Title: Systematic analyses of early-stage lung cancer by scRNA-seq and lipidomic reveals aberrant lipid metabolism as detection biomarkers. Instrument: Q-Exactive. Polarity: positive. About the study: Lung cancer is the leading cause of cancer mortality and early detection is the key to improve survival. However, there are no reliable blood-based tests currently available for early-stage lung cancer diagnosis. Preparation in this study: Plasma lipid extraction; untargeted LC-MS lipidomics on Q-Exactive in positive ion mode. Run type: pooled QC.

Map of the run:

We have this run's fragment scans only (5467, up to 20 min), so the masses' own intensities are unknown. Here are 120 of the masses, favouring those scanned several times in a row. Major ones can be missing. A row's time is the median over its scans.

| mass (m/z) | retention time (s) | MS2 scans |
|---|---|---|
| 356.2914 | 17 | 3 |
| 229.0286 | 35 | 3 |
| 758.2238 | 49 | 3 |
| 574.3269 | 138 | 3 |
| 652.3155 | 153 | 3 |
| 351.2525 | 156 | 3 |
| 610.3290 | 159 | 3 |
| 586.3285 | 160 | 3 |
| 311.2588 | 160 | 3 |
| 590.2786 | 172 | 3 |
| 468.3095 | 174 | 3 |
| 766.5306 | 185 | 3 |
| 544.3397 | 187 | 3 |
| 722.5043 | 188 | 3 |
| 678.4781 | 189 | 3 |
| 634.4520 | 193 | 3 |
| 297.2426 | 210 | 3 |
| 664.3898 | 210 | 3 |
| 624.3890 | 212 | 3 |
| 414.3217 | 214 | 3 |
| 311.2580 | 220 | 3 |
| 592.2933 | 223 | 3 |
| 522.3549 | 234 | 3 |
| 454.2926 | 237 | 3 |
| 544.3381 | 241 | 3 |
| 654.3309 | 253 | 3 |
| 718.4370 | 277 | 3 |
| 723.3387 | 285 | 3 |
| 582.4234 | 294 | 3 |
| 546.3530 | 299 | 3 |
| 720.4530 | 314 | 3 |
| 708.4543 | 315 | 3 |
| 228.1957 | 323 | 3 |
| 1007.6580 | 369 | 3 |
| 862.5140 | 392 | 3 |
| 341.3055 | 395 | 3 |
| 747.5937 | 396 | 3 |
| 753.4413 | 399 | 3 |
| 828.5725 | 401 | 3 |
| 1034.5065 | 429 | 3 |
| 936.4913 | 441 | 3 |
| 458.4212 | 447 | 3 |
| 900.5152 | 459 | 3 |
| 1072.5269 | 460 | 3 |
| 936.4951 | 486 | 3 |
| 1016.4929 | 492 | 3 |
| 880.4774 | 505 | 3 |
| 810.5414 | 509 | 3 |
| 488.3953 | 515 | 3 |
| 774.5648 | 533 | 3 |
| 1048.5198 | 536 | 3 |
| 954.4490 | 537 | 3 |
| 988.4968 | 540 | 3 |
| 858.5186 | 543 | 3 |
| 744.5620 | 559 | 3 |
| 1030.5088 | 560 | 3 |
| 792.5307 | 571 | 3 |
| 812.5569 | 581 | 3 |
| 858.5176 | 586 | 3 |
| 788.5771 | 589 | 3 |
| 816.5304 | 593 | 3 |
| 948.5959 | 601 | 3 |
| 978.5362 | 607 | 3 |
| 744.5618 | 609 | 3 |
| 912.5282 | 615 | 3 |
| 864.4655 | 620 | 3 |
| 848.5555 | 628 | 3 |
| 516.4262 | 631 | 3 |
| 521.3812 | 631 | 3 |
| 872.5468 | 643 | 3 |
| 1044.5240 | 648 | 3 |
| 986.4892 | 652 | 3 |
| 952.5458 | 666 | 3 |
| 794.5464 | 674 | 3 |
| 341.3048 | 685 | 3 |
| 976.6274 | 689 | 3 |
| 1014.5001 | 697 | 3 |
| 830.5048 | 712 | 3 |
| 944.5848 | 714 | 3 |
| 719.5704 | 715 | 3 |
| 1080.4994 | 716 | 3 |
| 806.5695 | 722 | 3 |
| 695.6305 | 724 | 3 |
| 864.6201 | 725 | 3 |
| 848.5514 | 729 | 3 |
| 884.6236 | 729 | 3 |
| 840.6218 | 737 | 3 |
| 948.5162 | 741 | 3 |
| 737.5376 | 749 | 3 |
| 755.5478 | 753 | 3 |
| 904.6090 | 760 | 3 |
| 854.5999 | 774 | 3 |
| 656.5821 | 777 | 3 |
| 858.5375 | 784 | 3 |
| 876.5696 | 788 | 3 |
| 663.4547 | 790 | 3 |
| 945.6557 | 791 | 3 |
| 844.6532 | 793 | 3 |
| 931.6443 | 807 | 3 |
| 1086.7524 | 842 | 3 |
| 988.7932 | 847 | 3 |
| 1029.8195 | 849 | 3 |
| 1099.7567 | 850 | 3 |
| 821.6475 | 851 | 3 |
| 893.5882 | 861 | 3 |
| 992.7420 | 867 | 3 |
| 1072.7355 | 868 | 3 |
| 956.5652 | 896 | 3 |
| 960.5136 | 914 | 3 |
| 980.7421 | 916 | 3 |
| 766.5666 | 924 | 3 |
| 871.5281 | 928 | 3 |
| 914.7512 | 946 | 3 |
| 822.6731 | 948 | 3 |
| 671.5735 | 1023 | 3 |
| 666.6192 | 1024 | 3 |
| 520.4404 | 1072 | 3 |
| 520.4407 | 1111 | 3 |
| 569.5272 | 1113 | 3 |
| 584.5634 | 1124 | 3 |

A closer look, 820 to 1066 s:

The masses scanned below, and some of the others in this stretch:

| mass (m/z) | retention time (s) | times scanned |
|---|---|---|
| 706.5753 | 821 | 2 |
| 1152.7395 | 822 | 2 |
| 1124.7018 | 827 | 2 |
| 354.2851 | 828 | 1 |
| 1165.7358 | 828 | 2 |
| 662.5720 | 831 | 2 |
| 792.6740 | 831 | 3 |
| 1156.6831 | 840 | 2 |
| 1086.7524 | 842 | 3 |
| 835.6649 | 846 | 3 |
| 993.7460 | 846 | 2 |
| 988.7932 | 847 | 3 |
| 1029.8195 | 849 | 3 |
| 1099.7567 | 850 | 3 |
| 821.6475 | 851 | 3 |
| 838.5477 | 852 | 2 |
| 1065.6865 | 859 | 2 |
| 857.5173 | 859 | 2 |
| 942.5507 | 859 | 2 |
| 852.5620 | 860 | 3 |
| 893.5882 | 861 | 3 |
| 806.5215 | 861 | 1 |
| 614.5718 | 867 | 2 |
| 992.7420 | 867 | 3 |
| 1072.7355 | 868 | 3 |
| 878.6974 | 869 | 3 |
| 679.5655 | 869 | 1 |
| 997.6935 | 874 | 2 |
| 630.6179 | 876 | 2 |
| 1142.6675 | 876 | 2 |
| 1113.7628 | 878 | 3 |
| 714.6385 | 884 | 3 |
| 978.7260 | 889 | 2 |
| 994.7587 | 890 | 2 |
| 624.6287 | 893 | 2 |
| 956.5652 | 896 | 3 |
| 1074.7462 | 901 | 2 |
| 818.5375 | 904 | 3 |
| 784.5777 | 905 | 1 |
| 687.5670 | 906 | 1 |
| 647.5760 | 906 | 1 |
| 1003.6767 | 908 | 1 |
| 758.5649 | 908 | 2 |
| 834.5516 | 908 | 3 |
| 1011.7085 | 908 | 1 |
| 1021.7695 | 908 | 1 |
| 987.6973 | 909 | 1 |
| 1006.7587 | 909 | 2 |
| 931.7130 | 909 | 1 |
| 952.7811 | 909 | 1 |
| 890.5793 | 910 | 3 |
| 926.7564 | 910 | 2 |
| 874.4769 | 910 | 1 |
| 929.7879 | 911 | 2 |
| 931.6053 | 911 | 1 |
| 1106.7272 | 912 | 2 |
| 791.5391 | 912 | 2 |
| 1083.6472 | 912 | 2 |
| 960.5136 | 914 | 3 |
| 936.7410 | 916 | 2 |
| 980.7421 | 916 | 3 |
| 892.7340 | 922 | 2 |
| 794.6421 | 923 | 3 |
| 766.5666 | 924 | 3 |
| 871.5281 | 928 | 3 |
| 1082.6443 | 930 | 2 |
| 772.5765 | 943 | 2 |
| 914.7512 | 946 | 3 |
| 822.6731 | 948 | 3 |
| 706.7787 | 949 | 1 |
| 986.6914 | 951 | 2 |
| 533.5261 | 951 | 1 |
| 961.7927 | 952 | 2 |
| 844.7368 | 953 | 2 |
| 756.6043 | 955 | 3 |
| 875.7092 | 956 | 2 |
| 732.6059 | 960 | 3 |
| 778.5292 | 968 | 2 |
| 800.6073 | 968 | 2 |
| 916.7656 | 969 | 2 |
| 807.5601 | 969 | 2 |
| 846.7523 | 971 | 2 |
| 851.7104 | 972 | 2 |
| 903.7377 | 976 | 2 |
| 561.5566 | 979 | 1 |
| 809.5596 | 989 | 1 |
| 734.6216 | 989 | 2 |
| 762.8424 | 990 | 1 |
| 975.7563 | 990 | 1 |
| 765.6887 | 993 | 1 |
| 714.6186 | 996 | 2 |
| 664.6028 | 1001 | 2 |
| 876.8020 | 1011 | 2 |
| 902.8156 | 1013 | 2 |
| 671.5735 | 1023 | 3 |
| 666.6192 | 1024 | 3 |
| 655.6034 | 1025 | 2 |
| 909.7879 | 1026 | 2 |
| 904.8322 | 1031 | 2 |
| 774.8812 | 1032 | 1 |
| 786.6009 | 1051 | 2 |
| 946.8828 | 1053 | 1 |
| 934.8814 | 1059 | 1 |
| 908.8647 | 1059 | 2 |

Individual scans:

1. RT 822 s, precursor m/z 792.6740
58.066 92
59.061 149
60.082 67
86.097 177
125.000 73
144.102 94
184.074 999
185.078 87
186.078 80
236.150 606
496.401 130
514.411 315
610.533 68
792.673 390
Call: Fragments are those of a DGTS or DGTA betaine lipid. Mass fits DGTS 38:2, C48H89NO7, as [M+H]+.
Annotated peaks: m/z 58.066 C3H8N+; m/z 144.102 C7H14NO2+; m/z 236.150 C10H22NO5+; m/z 496.401 C29H54NO5+; m/z 514.411 C29H56NO6+; m/z 792.673 C48H90NO7+ (precursor)

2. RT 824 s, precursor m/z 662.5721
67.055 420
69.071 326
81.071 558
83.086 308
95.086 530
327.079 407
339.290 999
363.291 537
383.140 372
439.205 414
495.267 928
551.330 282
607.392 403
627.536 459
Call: The fragments point to diacylglycerol: DG 18:1_20:3, C41H72O5, [M+NH4]+.
Annotated peaks: m/z 67.055 C5H7+; m/z 69.071 C5H9+; m/z 81.071 C6H9+; m/z 83.086 C6H11+; m/z 95.086 C7H11+; m/z 339.290 C21H39O3+; m/z 363.291 C23H39O3+; m/z 627.536 C41H71O4+ loss of H2O + NH3

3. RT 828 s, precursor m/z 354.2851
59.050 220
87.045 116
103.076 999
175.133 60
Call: C17H40NO6+; most likely C17H36O6 as [M+NH4]+. No structure assigned. (p = 0.95). Class: Organooxygen compounds.
Annotated peaks: m/z 59.050 C3H7O+; m/z 87.045 C4H7O2+; m/z 103.076 C5H11O2+; m/z 175.133 C9H19O3+
Chance of each structure for C17H36O6 [M+NH4]+: 0.42 CCCCOCCOCCOCOCCOCCOCCCC; 0.58 something else

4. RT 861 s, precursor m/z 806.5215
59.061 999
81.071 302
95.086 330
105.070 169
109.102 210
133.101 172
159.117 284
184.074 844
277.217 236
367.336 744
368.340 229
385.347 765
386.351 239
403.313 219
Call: By mass alone: 133.101 C10H13+, 109.102 C8H13+, 105.070 C8H9+, 95.086 C7H11+, 81.071 C6H9+, 59.061 C2H7N2+. Formula: undetermined. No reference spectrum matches.

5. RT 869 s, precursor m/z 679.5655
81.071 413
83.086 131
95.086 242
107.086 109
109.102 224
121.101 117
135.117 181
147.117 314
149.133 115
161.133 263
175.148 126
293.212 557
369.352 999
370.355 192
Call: Tentative composition C45H75O4+. This ion alone may not settle the call. (p = 0.80).
Annotated peaks: m/z 81.071 C6H9+; m/z 83.086 C6H11+; m/z 95.086 C7H11+; m/z 107.086 C8H11+; m/z 109.102 C8H13+; m/z 121.101 C9H13+; m/z 135.117 C10H15+; m/z 147.117 C11H15+; m/z 149.133 C11H17+; m/z 161.133 C12H17+; m/z 175.148 C13H19+; m/z 293.212 C18H29O3+; m/z 369.352 C27H45+

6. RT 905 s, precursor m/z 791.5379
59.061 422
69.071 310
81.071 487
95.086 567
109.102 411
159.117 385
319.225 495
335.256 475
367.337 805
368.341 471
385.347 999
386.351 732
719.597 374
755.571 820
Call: By mass alone: 109.102 C8H13+, 95.086 C7H11+, 81.071 C6H9+, 69.071 C5H9+, 59.061 C2H7N2+. Formula: undetermined. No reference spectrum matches.

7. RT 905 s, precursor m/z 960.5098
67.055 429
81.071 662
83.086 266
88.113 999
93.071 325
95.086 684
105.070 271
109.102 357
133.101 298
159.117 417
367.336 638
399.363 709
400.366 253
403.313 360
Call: By mass alone: 133.101 C10H13+, 109.102 C8H13+, 105.070 C8H9+, 95.086 C7H11+, 93.071 C7H9+, 88.113 C5H14N+, 83.086 C6H11+, 81.071 C6H9+, 67.055 C5H7+. Formula: undetermined. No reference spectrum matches.

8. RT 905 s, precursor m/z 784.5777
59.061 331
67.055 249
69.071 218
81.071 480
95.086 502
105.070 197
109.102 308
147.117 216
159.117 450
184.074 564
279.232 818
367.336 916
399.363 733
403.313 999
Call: By mass alone: 159.117 C12H15+, 147.117 C11H15+, 109.102 C8H13+, 105.070 C8H9+, 95.086 C7H11+, 81.071 C6H9+, 69.071 C5H9+, 67.055 C5H7+, 59.061 C2H7N2+. Formula: undetermined. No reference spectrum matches.

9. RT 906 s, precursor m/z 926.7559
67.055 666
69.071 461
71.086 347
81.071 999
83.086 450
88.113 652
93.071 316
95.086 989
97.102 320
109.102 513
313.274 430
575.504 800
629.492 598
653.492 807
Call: Tentative composition C61H100NO5+. This ion alone may not settle the call. (p = 0.67).
Annotated peaks: m/z 67.055 C5H7+; m/z 69.071 C5H9+; m/z 71.086 C5H11+; m/z 81.071 C6H9+; m/z 83.086 C6H11+; m/z 88.113 C5H14N+; m/z 93.071 C7H9+; m/z 95.086 C7H11+; m/z 97.102 C7H13+; m/z 109.102 C8H13+; m/z 313.274 C19H37O3+; m/z 575.504 C37H67O4+; m/z 629.492 C43H65O3+; m/z 653.492 C45H65O3+

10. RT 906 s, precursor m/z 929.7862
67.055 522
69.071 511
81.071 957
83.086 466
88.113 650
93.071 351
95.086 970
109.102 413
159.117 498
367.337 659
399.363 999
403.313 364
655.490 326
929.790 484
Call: By mass alone: 109.102 C8H13+, 95.086 C7H11+, 93.071 C7H9+, 88.113 C5H14N+, 83.086 C6H11+, 81.071 C6H9+, 69.071 C5H9+, 67.055 C5H7+. Formula: undetermined. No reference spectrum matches.

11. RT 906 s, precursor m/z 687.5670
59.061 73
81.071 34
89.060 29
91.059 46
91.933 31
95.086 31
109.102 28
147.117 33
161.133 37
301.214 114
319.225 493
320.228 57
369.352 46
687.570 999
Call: Tentative composition C45H76NaO3+. (p = 0.57).
Annotated peaks: m/z 81.071 C6H9+; m/z 95.086 C7H11+; m/z 109.102 C8H13+; m/z 147.117 C11H15+; m/z 161.133 C12H17+; m/z 301.214 C18H30NaO2+; m/z 319.225 C18H32NaO3+; m/z 687.570 C45H76NaO3+ (precursor)

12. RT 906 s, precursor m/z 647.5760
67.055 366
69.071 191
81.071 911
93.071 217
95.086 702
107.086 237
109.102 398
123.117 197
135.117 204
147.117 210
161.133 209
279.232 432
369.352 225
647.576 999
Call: Tentatively the lipid CE 18:3 (C45H74O2, [M+H]+). (p = 0.58).
Annotated peaks: m/z 67.055 C5H7+; m/z 69.071 C5H9+; m/z 81.071 C6H9+; m/z 93.071 C7H9+; m/z 95.086 C7H11+; m/z 107.086 C8H11+; m/z 109.102 C8H13+; m/z 123.117 C9H15+; m/z 135.117 C10H15+; m/z 147.117 C11H15+; m/z 161.133 C12H17+; m/z 279.232 C18H31O2+; m/z 369.352 C27H45+; m/z 647.576 C45H75O2+ (precursor)

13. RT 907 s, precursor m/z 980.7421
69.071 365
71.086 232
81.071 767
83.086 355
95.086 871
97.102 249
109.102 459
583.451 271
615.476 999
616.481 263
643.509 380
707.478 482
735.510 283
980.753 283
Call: By mass alone: 109.102 C8H13+, 97.102 C7H13+, 95.086 C7H11+, 83.086 C6H11+, 81.071 C6H9+, 71.086 C5H11+, 69.071 C5H9+. Formula: undetermined. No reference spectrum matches.

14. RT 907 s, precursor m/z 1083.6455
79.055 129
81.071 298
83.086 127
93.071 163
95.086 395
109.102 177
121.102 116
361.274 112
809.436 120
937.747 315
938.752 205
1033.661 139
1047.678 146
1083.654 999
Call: Neutral losses: HCl to 1047.678. By mass alone: 121.102 C9H13+, 109.102 C8H13+, 95.086 C7H11+, 93.071 C7H9+, 83.086 C6H11+, 81.071 C6H9+, 79.055 C6H7+. Formula: undetermined. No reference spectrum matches.

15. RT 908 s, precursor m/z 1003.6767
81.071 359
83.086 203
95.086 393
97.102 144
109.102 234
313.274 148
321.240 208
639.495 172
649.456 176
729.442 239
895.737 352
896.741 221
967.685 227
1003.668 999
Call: By mass alone: 109.102 C8H13+, 97.102 C7H13+, 95.086 C7H11+, 83.086 C6H11+, 81.071 C6H9+. Formula: undetermined. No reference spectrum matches.

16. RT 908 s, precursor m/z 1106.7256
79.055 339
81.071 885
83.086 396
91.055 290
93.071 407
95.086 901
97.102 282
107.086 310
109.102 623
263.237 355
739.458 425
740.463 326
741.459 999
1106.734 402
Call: By mass alone: 109.102 C8H13+, 107.086 C8H11+, 97.102 C7H13+, 95.086 C7H11+, 93.071 C7H9+, 91.055 C7H7+, 83.086 C6H11+, 81.071 C6H9+, 79.055 C6H7+. Possible markers: 91.055 (benzyl or tropylium). Formula: undetermined. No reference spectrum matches.

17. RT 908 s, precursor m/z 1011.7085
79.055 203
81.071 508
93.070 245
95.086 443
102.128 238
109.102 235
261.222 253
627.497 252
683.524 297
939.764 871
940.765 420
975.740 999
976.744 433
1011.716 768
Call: Neutral losses: HCl to 975.740. By mass alone: 109.102 C8H13+, 102.128 C6H16N+, 95.086 C7H11+, 93.070 C7H9+, 81.071 C6H9+, 79.055 C6H7+. Formula: undetermined. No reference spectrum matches.

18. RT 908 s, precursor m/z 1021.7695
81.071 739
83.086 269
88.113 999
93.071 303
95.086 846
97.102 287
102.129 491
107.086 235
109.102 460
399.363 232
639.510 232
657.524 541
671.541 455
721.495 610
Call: By mass alone: 109.102 C8H13+, 107.086 C8H11+, 102.129 C6H16N+, 97.102 C7H13+, 95.086 C7H11+, 93.071 C7H9+, 88.113 C5H14N+, 83.086 C6H11+, 81.071 C6H9+. Formula: undetermined. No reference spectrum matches.

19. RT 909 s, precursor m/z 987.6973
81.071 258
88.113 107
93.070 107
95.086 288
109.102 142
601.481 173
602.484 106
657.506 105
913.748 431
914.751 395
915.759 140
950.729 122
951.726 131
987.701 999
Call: Neutral losses: HCl to 951.726. By mass alone: 109.102 C8H13+, 95.086 C7H11+, 93.070 C7H9+, 88.113 C5H14N+, 81.071 C6H9+. Formula: undetermined. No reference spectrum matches.

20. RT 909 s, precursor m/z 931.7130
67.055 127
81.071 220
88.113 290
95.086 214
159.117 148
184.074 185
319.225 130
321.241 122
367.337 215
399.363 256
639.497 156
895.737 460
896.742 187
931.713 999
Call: Neutral losses: HCl to 895.737. By mass alone: 95.086 C7H11+, 88.113 C5H14N+, 81.071 C6H9+, 67.055 C5H7+. Formula: undetermined. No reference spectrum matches.

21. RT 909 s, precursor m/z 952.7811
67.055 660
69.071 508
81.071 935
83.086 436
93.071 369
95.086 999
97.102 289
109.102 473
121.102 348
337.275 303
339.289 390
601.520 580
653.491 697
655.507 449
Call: By mass alone: 121.102 C9H13+, 109.102 C8H13+, 97.102 C7H13+, 95.086 C7H11+, 93.071 C7H9+, 83.086 C6H11+, 81.071 C6H9+, 69.071 C5H9+, 67.055 C5H7+. Formula: undetermined. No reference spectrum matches.

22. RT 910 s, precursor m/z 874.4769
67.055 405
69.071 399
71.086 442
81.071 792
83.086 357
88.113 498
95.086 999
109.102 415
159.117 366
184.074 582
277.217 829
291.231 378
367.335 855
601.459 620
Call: By mass alone: 159.117 C12H15+, 109.102 C8H13+, 95.086 C7H11+, 88.113 C5H14N+, 83.086 C6H11+, 81.071 C6H9+, 71.086 C5H11+, 69.071 C5H9+, 67.055 C5H7+. Formula: undetermined. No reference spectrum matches.

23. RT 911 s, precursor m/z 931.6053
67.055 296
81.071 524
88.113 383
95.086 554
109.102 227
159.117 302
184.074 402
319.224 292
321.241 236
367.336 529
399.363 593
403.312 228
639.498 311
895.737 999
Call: By mass alone: 109.102 C8H13+, 95.086 C7H11+, 88.113 C5H14N+, 81.071 C6H9+, 67.055 C5H7+. Formula: undetermined. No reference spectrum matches.

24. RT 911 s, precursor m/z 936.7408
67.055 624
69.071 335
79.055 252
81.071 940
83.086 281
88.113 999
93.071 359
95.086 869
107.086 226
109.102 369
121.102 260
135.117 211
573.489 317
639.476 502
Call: By mass alone: 135.117 C10H15+, 121.102 C9H13+, 109.102 C8H13+, 107.086 C8H11+, 95.086 C7H11+, 93.071 C7H9+, 88.113 C5H14N+, 83.086 C6H11+, 81.071 C6H9+, 79.055 C6H7+, 69.071 C5H9+, 67.055 C5H7+. Formula: undetermined. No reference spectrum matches.

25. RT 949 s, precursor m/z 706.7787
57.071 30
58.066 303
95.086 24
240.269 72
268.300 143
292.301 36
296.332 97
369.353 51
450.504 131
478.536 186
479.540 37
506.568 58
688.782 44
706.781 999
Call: Candidate ion formulas, none certain: C48H100NO+, score 0.51. If C48H100NO+: assigned ions: 506.568 C35H72N+, 478.536 C33H68N+, 450.504 C31H64N+, 296.332 C20H42N+, 268.300 C18H38N+, 240.269 C16H34N+, 95.086 C7H11+, 57.071 C4H9+. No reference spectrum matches.

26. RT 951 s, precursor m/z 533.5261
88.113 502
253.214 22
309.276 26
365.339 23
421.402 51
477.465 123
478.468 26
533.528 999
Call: Neutral losses: C4H8 to 477.465. By mass alone: 88.113 C5H14N+. Formula: undetermined. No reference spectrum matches.

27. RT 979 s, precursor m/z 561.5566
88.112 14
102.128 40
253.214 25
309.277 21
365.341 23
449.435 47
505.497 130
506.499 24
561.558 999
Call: Neutral losses: C4H8 to 505.497. By mass alone: 102.128 C6H16N+, 88.112 C5H14N+. Formula: undetermined. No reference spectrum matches.

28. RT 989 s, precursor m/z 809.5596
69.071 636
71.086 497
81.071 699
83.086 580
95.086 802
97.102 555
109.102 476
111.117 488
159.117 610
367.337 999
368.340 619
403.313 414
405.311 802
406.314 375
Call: By mass alone: 111.117 C8H15+, 109.102 C8H13+, 97.102 C7H13+, 95.086 C7H11+, 83.086 C6H11+, 81.071 C6H9+, 71.086 C5H11+, 69.071 C5H9+. Formula: undetermined. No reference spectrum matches.

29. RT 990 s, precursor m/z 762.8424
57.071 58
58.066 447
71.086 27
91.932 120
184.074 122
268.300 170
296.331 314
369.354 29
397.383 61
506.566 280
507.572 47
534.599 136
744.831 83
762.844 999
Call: By mass alone: 71.086 C5H11+, 58.066 C3H8N+, 57.071 C4H9+. Formula: undetermined. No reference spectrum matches.

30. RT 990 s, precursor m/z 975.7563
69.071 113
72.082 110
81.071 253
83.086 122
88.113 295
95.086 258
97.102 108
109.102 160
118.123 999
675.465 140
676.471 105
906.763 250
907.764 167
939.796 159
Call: By mass alone: 118.123 C6H16NO+, 109.102 C8H13+, 97.102 C7H13+, 95.086 C7H11+, 88.113 C5H14N+, 83.086 C6H11+, 81.071 C6H9+, 72.082 C4H10N+, 69.071 C5H9+. Formula: undetermined. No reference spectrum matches.

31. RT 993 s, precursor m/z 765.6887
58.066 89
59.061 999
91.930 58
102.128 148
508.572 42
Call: Tentative composition C50H89N2O3+. This ion alone may not settle the call. (p = 0.69).
Annotated peaks: m/z 58.066 C3H8N+; m/z 59.061 C2H7N2+; m/z 102.128 C6H16N+

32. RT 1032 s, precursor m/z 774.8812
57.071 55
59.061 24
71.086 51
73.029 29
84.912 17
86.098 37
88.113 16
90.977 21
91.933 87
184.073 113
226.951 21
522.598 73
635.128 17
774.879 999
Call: By mass alone: 88.113 C5H14N+, 73.029 C3H5O2+, 71.086 C5H11+, 59.061 C2H7N2+, 57.071 C4H9+. Formula: undetermined. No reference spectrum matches.

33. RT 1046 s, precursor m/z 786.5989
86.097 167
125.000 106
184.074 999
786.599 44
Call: Lipid: PC 36:2 (C44H84NO8P, [M+H]+). Sum composition; the individual chains are not resolved.
Annotated peaks: m/z 86.097 C5H12N+; m/z 125.000 C2H6O4P+; m/z 786.599 C44H85NO8P+ (precursor)

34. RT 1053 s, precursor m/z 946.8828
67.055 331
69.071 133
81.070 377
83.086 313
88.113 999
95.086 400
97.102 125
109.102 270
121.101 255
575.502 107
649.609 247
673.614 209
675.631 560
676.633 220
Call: Composition C60H116NO6+; not identified further. (p = 0.95). Class: Glycerolipids.
Annotated peaks: m/z 67.055 C5H7+; m/z 69.071 C5H9+; m/z 81.070 C6H9+; m/z 83.086 C6H11+; m/z 95.086 C7H11+; m/z 97.102 C7H13+; m/z 109.102 C8H13+; m/z 121.101 C9H13+; m/z 575.502 C37H67O4+; m/z 673.614 C44H81O4+; m/z 675.631 C44H83O4+

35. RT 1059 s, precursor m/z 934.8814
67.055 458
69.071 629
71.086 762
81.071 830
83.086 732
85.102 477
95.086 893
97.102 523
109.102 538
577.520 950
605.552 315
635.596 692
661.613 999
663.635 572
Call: Composition C59H116NO6+; not identified further. (p = 0.99).
Annotated peaks: m/z 67.055 C5H7+; m/z 69.071 C5H9+; m/z 71.086 C5H11+; m/z 81.071 C6H9+; m/z 83.086 C6H11+; m/z 85.102 C6H13+; m/z 95.086 C7H11+; m/z 97.102 C7H13+; m/z 109.102 C8H13+; m/z 577.520 C37H69O4+; m/z 605.552 C39H73O4+; m/z 635.596 C41H79O4+; m/z 661.613 C43H81O4+; m/z 663.635 C43H83O4+

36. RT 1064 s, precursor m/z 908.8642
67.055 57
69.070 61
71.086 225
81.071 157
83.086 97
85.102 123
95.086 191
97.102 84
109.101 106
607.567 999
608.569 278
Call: Lipid: TG 54:0 (C57H110O6, [M+NH4]+).
Annotated peaks: m/z 67.055 C5H7+; m/z 69.070 C5H9+; m/z 71.086 C5H11+; m/z 81.071 C6H9+; m/z 83.086 C6H11+; m/z 85.102 C6H13+; m/z 95.086 C7H11+; m/z 97.102 C7H13+; m/z 109.101 C8H13+; m/z 607.567 C39H75O4+

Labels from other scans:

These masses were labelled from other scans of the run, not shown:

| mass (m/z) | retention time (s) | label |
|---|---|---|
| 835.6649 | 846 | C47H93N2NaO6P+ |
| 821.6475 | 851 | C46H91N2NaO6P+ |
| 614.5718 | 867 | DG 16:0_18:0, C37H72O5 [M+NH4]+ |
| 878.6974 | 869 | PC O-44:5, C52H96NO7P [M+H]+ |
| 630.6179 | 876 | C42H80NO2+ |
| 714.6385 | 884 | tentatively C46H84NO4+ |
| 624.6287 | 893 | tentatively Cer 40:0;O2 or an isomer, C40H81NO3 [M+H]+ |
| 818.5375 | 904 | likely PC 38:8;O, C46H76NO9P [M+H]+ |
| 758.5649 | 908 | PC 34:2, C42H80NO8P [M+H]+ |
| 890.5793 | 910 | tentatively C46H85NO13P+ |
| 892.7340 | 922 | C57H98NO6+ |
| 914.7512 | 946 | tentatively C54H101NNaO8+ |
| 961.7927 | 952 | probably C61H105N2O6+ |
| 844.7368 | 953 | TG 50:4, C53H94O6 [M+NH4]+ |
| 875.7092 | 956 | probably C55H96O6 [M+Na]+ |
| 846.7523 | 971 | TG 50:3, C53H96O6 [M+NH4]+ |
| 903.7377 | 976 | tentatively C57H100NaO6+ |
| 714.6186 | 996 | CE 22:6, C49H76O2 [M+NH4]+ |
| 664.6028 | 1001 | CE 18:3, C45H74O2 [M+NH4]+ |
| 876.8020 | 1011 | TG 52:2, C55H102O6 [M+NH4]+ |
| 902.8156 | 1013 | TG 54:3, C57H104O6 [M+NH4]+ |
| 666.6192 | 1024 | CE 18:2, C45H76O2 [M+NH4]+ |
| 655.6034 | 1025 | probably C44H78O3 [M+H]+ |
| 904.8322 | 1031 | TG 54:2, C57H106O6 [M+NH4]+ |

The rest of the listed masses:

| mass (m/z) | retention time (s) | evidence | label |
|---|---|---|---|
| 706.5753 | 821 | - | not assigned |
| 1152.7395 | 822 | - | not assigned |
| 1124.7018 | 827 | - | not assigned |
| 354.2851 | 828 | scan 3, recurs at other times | probably C17H36O6 [M+NH4]+ (perhaps background, or a peak's tail) |
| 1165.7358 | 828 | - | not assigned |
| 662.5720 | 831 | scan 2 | DG 18:1_20:3, C41H72O5 [M+NH4]+ |
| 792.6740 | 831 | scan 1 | DGTS 38:2, C48H89NO7 [M+H]+ |
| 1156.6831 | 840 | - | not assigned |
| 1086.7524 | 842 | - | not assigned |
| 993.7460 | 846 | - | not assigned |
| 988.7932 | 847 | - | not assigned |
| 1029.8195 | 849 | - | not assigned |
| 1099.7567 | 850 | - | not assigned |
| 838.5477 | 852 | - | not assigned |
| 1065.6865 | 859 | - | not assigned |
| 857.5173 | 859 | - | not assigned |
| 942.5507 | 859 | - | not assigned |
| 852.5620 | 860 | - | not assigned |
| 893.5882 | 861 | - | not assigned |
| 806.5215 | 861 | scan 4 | not assigned |
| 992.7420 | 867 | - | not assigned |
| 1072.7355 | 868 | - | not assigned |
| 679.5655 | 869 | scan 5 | tentatively C45H75O4+ |
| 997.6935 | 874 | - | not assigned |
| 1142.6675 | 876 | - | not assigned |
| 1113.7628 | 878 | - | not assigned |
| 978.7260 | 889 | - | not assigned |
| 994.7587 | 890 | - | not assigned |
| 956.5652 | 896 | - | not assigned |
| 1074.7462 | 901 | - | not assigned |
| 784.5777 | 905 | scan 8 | not assigned |
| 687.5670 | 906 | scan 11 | tentatively C45H76NaO3+ |
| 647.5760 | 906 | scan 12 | tentatively CE 18:3, C45H74O2 [M+H]+ |
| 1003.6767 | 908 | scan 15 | not assigned |
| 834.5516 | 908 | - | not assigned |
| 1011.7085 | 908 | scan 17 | not assigned |
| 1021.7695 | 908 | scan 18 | not assigned |
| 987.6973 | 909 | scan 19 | not assigned |
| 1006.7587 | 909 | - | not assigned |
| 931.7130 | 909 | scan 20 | not assigned |
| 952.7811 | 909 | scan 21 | not assigned |
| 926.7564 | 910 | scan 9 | tentatively C61H100NO5+ |
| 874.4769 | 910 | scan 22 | not assigned |
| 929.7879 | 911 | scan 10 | not assigned |
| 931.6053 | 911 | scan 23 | not assigned |
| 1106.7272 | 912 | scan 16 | not assigned |
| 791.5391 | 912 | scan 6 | not assigned |
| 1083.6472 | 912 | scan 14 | not assigned |
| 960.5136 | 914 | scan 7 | not assigned |
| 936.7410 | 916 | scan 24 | not assigned |
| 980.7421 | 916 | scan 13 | not assigned |
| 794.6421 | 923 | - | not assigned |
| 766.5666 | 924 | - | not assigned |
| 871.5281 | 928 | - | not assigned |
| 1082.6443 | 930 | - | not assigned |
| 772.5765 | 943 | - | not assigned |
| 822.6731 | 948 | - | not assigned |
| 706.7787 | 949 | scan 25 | not assigned |
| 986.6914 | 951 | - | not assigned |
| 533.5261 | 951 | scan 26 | not assigned |
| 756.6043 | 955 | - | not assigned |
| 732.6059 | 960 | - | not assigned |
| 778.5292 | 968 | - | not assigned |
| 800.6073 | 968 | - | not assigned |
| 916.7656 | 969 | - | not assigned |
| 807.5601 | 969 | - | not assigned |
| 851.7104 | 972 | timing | probably [M+Na]+ of the molecule that gives 846.7523 (TG 50:3) |
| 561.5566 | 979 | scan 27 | not assigned |
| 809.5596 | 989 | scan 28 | not assigned |
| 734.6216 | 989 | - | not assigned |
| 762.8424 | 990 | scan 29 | not assigned |
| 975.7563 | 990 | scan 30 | not assigned |
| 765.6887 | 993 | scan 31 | tentatively C50H89N2O3+ |
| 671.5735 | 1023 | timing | probably [M+Na]+ of the molecule that gives 666.6192 (CE 18:2) |
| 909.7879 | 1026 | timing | probably [M+Na]+ of the molecule that gives 904.8322 (TG 54:2) |
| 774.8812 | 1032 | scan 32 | not assigned |
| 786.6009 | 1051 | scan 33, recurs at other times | PC 36:2, C44H84NO8P [M+H]+ (perhaps background, or a peak's tail) |
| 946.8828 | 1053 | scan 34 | C60H116NO6+ |
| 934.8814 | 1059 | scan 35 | C59H116NO6+ |
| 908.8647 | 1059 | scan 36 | TG 54:0, C57H110O6 [M+NH4]+ |

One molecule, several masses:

- At 971 s, 2 masses probably come from one molecule, TG 50:3 (C53H96O6): 846.7523 [M+NH4]+ and 851.7104 [M+Na]+.
- At 1024 s, 2 masses probably come from one molecule, CE 18:2 (C45H76O2): 666.6192 [M+NH4]+ and 671.5735 [M+Na]+.
- At 1031 s, 2 masses probably come from one molecule, TG 54:2 (C57H106O6): 904.8322 [M+NH4]+ and 909.7879 [M+Na]+.